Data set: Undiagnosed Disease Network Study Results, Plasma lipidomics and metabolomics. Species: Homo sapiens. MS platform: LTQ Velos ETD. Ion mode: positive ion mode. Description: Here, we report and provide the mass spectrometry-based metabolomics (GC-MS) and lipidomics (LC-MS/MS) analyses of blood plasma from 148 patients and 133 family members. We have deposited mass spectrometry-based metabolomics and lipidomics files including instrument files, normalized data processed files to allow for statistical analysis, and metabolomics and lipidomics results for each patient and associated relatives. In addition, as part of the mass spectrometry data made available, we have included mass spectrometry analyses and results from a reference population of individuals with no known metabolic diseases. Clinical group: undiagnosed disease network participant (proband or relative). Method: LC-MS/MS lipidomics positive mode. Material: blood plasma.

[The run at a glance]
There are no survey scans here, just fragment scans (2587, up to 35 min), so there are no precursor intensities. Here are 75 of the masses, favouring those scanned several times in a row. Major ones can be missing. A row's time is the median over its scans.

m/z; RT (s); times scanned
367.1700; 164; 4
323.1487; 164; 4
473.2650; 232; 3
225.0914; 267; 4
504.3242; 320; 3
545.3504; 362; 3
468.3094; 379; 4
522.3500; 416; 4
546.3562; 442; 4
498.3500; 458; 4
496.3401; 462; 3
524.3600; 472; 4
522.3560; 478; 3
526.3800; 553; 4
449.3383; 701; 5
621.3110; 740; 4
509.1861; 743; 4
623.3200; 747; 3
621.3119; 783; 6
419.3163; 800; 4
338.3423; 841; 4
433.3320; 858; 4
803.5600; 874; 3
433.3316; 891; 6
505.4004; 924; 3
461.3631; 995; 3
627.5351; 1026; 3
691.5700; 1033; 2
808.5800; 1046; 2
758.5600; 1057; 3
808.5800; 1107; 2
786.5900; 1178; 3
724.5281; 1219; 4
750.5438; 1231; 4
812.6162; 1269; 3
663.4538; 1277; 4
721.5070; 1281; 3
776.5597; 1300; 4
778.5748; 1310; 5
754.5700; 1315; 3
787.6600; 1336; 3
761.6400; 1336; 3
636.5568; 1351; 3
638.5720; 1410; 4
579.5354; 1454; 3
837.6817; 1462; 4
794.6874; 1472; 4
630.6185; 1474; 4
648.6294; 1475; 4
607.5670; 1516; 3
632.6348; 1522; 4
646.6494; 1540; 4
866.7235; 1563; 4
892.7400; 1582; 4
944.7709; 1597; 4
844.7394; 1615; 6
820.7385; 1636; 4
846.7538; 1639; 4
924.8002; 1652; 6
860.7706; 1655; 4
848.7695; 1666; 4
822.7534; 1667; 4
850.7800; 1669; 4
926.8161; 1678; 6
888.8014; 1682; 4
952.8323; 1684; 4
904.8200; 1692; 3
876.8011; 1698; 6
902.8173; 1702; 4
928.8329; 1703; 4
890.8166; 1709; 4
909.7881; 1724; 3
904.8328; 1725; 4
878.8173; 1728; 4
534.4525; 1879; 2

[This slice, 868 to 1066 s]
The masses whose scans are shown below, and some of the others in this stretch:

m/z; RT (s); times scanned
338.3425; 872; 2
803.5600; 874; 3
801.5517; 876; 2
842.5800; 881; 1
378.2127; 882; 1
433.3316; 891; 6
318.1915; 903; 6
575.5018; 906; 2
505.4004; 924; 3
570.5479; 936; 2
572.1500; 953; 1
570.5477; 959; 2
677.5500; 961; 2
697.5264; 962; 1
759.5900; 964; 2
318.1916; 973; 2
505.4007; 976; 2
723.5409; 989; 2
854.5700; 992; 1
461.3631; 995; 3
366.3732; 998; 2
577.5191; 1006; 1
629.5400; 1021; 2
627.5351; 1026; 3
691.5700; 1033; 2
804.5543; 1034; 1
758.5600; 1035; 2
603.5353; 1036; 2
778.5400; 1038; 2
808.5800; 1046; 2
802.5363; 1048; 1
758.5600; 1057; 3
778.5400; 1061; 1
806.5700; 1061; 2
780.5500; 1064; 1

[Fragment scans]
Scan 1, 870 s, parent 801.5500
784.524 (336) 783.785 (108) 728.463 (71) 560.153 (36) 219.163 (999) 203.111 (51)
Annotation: Best ion formula, uncertain: C48H73N4O6+. This scan alone may not settle the call.

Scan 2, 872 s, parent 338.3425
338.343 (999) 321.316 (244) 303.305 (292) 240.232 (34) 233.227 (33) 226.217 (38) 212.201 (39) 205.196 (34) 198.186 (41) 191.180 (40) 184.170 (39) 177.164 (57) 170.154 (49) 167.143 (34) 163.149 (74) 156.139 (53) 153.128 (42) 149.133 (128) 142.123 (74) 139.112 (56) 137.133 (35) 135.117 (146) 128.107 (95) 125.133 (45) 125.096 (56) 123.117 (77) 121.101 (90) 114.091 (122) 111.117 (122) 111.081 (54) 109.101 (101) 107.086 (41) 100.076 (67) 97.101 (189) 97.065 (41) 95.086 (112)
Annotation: C22H44NO+; most likely C22H43NO as [M+H]+. No structure assigned.
Peaks:
  m/z 95.086 C7H11+
  m/z 97.065 C6H9O+
  m/z 97.101 C7H13+
  m/z 100.076 C5H10NO+
  m/z 107.086 C8H11+
  m/z 109.101 C8H13+
  m/z 111.081 C7H11O+
  m/z 111.117 C8H15+
  m/z 114.091 C6H12NO+
  m/z 121.101 C9H13+
  m/z 123.117 C9H15+
  m/z 125.096 C8H13O+
  m/z 125.133 C9H17+
  m/z 128.107 C7H14NO+
  m/z 135.117 C10H15+
  m/z 137.133 C10H17+
  m/z 139.112 C9H15O+
  m/z 142.123 C8H16NO+
  m/z 149.133 C11H17+
  m/z 153.128 C10H17O+
  m/z 156.139 C9H18NO+
  m/z 163.149 C12H19+
  m/z 167.143 C11H19O+
  m/z 170.154 C10H20NO+
  m/z 177.164 C13H21+
  m/z 184.170 C11H22NO+
  m/z 198.186 C12H24NO+
  m/z 212.201 C13H26NO+
  m/z 226.217 C14H28NO+
  m/z 240.232 C15H30NO+
  m/z 303.305 C22H39+
  m/z 321.316 C22H41O+
  m/z 338.343 precursor

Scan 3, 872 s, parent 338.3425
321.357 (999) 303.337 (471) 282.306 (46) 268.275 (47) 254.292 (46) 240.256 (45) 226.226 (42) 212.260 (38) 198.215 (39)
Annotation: Best ion formula, uncertain: C22H44NO+. This scan alone may not settle the call. Some main peaks are unassigned, so the spectrum may be mixed.

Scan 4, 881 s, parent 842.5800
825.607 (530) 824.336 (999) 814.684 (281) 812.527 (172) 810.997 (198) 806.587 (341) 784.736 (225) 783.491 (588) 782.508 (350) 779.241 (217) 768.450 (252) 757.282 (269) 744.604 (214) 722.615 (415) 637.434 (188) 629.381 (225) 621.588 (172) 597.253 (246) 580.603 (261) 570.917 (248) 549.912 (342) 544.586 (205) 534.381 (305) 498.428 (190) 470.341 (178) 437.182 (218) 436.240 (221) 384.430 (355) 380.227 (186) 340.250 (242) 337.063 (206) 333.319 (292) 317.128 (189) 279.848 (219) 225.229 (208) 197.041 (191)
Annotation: Best ion formula, uncertain: C50H76N5O6+. This ion alone may not settle the call.

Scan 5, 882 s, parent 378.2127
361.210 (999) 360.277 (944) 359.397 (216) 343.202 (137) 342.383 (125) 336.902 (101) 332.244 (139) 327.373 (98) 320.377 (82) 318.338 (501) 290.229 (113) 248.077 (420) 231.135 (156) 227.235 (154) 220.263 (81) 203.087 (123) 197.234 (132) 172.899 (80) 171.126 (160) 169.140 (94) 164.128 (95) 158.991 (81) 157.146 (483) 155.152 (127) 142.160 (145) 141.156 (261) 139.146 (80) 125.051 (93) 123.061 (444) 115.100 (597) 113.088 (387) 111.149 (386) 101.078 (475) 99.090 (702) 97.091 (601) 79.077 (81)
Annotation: Low-mass fragments fit 164.128 C7H18NO3+, 142.160 C9H20N+.

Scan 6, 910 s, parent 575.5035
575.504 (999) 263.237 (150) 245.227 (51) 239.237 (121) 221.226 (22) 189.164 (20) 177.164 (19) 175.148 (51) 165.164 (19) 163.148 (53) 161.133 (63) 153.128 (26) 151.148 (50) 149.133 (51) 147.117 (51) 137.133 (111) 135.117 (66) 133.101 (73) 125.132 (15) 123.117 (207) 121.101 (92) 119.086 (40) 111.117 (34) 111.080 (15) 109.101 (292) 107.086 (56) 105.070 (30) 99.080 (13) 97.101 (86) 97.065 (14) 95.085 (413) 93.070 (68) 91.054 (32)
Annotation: The ion is C37H67O4+. Likely class: Glycerolipids.
Peaks:
  m/z 91.054 C7H7+
  m/z 93.070 C7H9+
  m/z 95.085 C7H11+
  m/z 97.101 C7H13+
  m/z 105.070 C8H9+
  m/z 107.086 C8H11+
  m/z 109.101 C8H13+
  m/z 111.117 C8H15+
  m/z 119.086 C9H11+
  m/z 121.101 C9H13+
  m/z 123.117 C9H15+
  m/z 133.101 C10H13+
  m/z 135.117 C10H15+
  m/z 137.133 C10H17+
  m/z 147.117 C11H15+
  m/z 149.133 C11H17+
  m/z 151.148 C11H19+
  m/z 153.128 C10H17O+
  m/z 161.133 C12H17+
  m/z 163.148 C12H19+
  m/z 165.164 C12H21+
  m/z 175.148 C13H19+
  m/z 177.164 C13H21+
  m/z 189.164 C14H21+
  m/z 221.226 C16H29+
  m/z 239.237 C16H31O+
  m/z 245.227 C18H29+
  m/z 263.237 C18H31O+
  m/z 575.504 precursor

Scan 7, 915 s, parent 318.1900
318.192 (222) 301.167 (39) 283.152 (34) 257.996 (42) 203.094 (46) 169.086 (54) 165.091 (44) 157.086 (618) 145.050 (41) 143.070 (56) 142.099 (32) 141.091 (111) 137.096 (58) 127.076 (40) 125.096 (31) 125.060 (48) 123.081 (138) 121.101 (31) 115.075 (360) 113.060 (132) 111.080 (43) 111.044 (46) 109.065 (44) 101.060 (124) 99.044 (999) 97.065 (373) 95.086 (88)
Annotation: C15H28NO6+; most likely C15H24O6 as [M+NH4]+. No structure assigned.
Peaks:
  m/z 95.086 C7H11+
  m/z 97.065 C6H9O+
  m/z 99.044 C5H7O2+
  m/z 101.060 C5H9O2+
  m/z 109.065 C7H9O+
  m/z 111.044 C6H7O2+
  m/z 111.080 C7H11O+
  m/z 113.060 C6H9O2+
  m/z 115.075 C6H11O2+
  m/z 123.081 C8H11O+
  m/z 125.060 C7H9O2+
  m/z 137.096 C9H13O+
  m/z 141.091 C8H13O2+
  m/z 143.070 C7H11O3+
  m/z 145.050 C6H9O4+
  m/z 157.086 C8H13O3+
  m/z 165.091 C10H13O2+
  m/z 169.086 C9H13O3+
  m/z 318.192 precursor

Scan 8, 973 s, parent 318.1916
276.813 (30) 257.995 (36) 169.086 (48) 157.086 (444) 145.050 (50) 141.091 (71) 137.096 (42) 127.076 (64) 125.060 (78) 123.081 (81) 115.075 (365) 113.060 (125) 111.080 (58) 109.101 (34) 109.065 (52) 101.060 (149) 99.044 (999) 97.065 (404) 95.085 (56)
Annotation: The ion is C15H28NO6+.
Peaks:
  m/z 95.085 C7H11+
  m/z 97.065 C6H9O+
  m/z 99.044 C5H7O2+
  m/z 101.060 C5H9O2+
  m/z 109.065 C7H9O+
  m/z 111.080 C7H11O+
  m/z 113.060 C6H9O2+
  m/z 115.075 C6H11O2+
  m/z 123.081 C8H11O+
  m/z 125.060 C7H9O2+
  m/z 127.076 C7H11O2+
  m/z 137.096 C9H13O+
  m/z 141.091 C8H13O2+
  m/z 145.050 C6H9O4+
  m/z 157.086 C8H13O3+
  m/z 169.086 C9H13O3+

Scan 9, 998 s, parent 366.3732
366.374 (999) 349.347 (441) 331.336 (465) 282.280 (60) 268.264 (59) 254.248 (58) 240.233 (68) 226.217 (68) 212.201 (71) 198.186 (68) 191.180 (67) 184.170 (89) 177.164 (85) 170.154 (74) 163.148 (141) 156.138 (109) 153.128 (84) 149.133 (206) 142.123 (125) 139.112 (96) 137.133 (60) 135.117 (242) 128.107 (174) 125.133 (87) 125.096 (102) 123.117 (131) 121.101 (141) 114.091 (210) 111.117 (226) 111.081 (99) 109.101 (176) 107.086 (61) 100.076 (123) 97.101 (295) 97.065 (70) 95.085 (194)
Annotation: C24H48NO+; most likely C24H47NO as [M+H]+. No structure assigned.
Peaks:
  m/z 95.085 C7H11+
  m/z 97.065 C6H9O+
  m/z 97.101 C7H13+
  m/z 100.076 C5H10NO+
  m/z 107.086 C8H11+
  m/z 109.101 C8H13+
  m/z 111.081 C7H11O+
  m/z 111.117 C8H15+
  m/z 114.091 C6H12NO+
  m/z 121.101 C9H13+
  m/z 123.117 C9H15+
  m/z 125.096 C8H13O+
  m/z 125.133 C9H17+
  m/z 128.107 C7H14NO+
  m/z 135.117 C10H15+
  m/z 137.133 C10H17+
  m/z 139.112 C9H15O+
  m/z 142.123 C8H16NO+
  m/z 149.133 C11H17+
  m/z 153.128 C10H17O+
  m/z 156.138 C9H18NO+
  m/z 163.148 C12H19+
  m/z 170.154 C10H20NO+
  m/z 177.164 C13H21+
  m/z 184.170 C11H22NO+
  m/z 191.180 C14H23+
  m/z 198.186 C12H24NO+
  m/z 212.201 C13H26NO+
  m/z 226.217 C14H28NO+
  m/z 240.233 C15H30NO+
  m/z 254.248 C16H32NO+
  m/z 268.264 C17H34NO+
  m/z 282.280 C18H36NO+
  m/z 331.336 C24H43+
  m/z 349.347 C24H45O+
  m/z 366.374 precursor

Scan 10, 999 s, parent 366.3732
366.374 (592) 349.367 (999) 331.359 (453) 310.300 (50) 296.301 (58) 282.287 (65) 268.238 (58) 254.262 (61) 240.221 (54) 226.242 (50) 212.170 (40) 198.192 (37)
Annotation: The ion is C24H48NO+. This scan alone may not settle the call.

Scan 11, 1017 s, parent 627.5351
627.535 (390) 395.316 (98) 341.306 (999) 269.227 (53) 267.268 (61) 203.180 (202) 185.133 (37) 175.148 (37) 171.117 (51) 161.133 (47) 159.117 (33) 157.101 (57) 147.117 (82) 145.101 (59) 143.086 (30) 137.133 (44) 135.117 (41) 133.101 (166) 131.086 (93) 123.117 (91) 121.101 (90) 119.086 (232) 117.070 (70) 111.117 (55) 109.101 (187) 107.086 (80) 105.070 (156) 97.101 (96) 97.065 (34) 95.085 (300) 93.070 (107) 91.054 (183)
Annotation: The ion is C41H71O4+.
Peaks:
  m/z 91.054 C7H7+
  m/z 93.070 C7H9+
  m/z 95.085 C7H11+
  m/z 97.101 C7H13+
  m/z 105.070 C8H9+
  m/z 107.086 C8H11+
  m/z 109.101 C8H13+
  m/z 111.117 C8H15+
  m/z 117.070 C9H9+
  m/z 119.086 C9H11+
  m/z 121.101 C9H13+
  m/z 123.117 C9H15+
  m/z 131.086 C10H11+
  m/z 133.101 C10H13+
  m/z 135.117 C10H15+
  m/z 137.133 C10H17+
  m/z 145.101 C11H13+
  m/z 147.117 C11H15+
  m/z 157.101 C12H13+
  m/z 161.133 C12H17+
  m/z 171.117 C13H15+
  m/z 203.180 C15H23+
  m/z 267.268 C18H35O+
  m/z 269.227 C20H29+
  m/z 341.306 C21H41O3+
  m/z 395.316 C24H43O4+
  m/z 627.535 precursor

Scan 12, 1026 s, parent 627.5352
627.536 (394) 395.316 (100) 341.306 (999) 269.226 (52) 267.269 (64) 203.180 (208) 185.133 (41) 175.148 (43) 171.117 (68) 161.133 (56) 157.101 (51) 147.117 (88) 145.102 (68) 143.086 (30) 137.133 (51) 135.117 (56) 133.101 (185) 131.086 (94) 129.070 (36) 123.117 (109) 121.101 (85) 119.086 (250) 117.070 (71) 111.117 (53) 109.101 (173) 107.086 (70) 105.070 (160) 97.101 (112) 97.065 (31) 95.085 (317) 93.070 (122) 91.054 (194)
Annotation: The ion is C41H71O4+.
Peaks:
  m/z 91.054 C7H7+
  m/z 93.070 C7H9+
  m/z 95.085 C7H11+
  m/z 97.101 C7H13+
  m/z 105.070 C8H9+
  m/z 107.086 C8H11+
  m/z 109.101 C8H13+
  m/z 111.117 C8H15+
  m/z 117.070 C9H9+
  m/z 119.086 C9H11+
  m/z 121.101 C9H13+
  m/z 123.117 C9H15+
  m/z 131.086 C10H11+
  m/z 133.101 C10H13+
  m/z 135.117 C10H15+
  m/z 137.133 C10H17+
  m/z 145.102 C11H13+
  m/z 147.117 C11H15+
  m/z 157.101 C12H13+
  m/z 161.133 C12H17+
  m/z 171.117 C13H15+
  m/z 175.148 C13H19+
  m/z 185.133 C14H17+
  m/z 203.180 C15H23+
  m/z 267.269 C18H35O+
  m/z 269.226 C20H29+
  m/z 341.306 C21H41O3+
  m/z 395.316 C24H43O4+
  m/z 627.536 precursor

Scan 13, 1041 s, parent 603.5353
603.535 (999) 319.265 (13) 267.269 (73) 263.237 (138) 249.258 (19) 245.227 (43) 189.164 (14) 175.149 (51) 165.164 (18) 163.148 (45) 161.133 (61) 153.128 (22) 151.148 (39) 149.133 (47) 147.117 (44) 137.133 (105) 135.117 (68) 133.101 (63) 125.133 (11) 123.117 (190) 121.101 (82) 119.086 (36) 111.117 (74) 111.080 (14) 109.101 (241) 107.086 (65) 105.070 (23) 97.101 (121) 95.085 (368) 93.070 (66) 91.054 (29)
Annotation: C39H71O4+; most likely C39H72O5 as [M+H-H2O]+. No structure assigned. Likely class: Glycerolipids.
Peaks:
  m/z 91.054 C7H7+
  m/z 93.070 C7H9+
  m/z 95.085 C7H11+
  m/z 97.101 C7H13+
  m/z 105.070 C8H9+
  m/z 107.086 C8H11+
  m/z 109.101 C8H13+
  m/z 111.117 C8H15+
  m/z 119.086 C9H11+
  m/z 121.101 C9H13+
  m/z 123.117 C9H15+
  m/z 133.101 C10H13+
  m/z 135.117 C10H15+
  m/z 137.133 C10H17+
  m/z 147.117 C11H15+
  m/z 149.133 C11H17+
  m/z 151.148 C11H19+
  m/z 153.128 C10H17O+
  m/z 161.133 C12H17+
  m/z 163.148 C12H19+
  m/z 165.164 C12H21+
  m/z 175.149 C13H19+
  m/z 245.227 C18H29+
  m/z 249.258 C18H33+
  m/z 263.237 C18H31O+
  m/z 267.269 C18H35O+
  m/z 603.535 precursor

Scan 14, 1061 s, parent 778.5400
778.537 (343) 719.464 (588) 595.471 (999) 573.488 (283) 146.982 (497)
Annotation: Best ion formula, uncertain: C42H78NNaO8P+. Likely class: Glycerophospholipids.
Peaks:
  m/z 146.982 C2H5NaO4P+
  m/z 573.488 C37H65O4+
  m/z 719.464 C39H69NaO8P+
  m/z 778.537 precursor

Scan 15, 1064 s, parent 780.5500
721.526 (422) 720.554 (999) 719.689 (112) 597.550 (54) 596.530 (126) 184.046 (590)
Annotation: Best ion formula, uncertain: C44H79NO8P+. This scan alone may not settle the call.

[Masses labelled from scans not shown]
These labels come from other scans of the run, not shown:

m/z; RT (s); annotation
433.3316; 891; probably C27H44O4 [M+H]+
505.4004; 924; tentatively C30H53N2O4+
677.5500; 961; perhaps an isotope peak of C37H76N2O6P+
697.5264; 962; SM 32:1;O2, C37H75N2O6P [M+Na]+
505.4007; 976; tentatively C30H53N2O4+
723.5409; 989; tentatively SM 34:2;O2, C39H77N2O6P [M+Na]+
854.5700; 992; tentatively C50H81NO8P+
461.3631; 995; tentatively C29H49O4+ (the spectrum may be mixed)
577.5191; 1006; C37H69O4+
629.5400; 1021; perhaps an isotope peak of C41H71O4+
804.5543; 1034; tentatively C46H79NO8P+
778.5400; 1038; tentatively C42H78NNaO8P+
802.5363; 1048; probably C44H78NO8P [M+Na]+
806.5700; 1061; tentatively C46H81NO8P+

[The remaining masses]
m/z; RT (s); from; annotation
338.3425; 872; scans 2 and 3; probably C22H43NO [M+H]+
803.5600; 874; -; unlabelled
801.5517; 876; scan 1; tentatively C48H73N4O6+
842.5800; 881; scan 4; tentatively C50H76N5O6+
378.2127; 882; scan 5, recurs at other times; unlabelled (perhaps background, or a peak's tail)
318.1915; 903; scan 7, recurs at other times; probably C15H24O6 [M+NH4]+ (perhaps background, or a peak's tail)
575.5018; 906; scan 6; C37H67O4+
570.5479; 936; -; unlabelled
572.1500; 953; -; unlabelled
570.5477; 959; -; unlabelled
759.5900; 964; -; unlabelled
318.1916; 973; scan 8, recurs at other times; C15H28NO6+ (perhaps background, or a peak's tail)
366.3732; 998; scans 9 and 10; probably C24H47NO [M+H]+
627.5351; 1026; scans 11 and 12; C41H71O4+
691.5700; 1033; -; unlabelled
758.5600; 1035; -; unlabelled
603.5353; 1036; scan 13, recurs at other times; probably C39H72O5 [M+H-H2O]+ (perhaps background, or a peak's tail)
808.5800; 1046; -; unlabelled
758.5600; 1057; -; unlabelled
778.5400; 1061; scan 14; tentatively C42H78NNaO8P+
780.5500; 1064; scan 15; tentatively C44H79NO8P+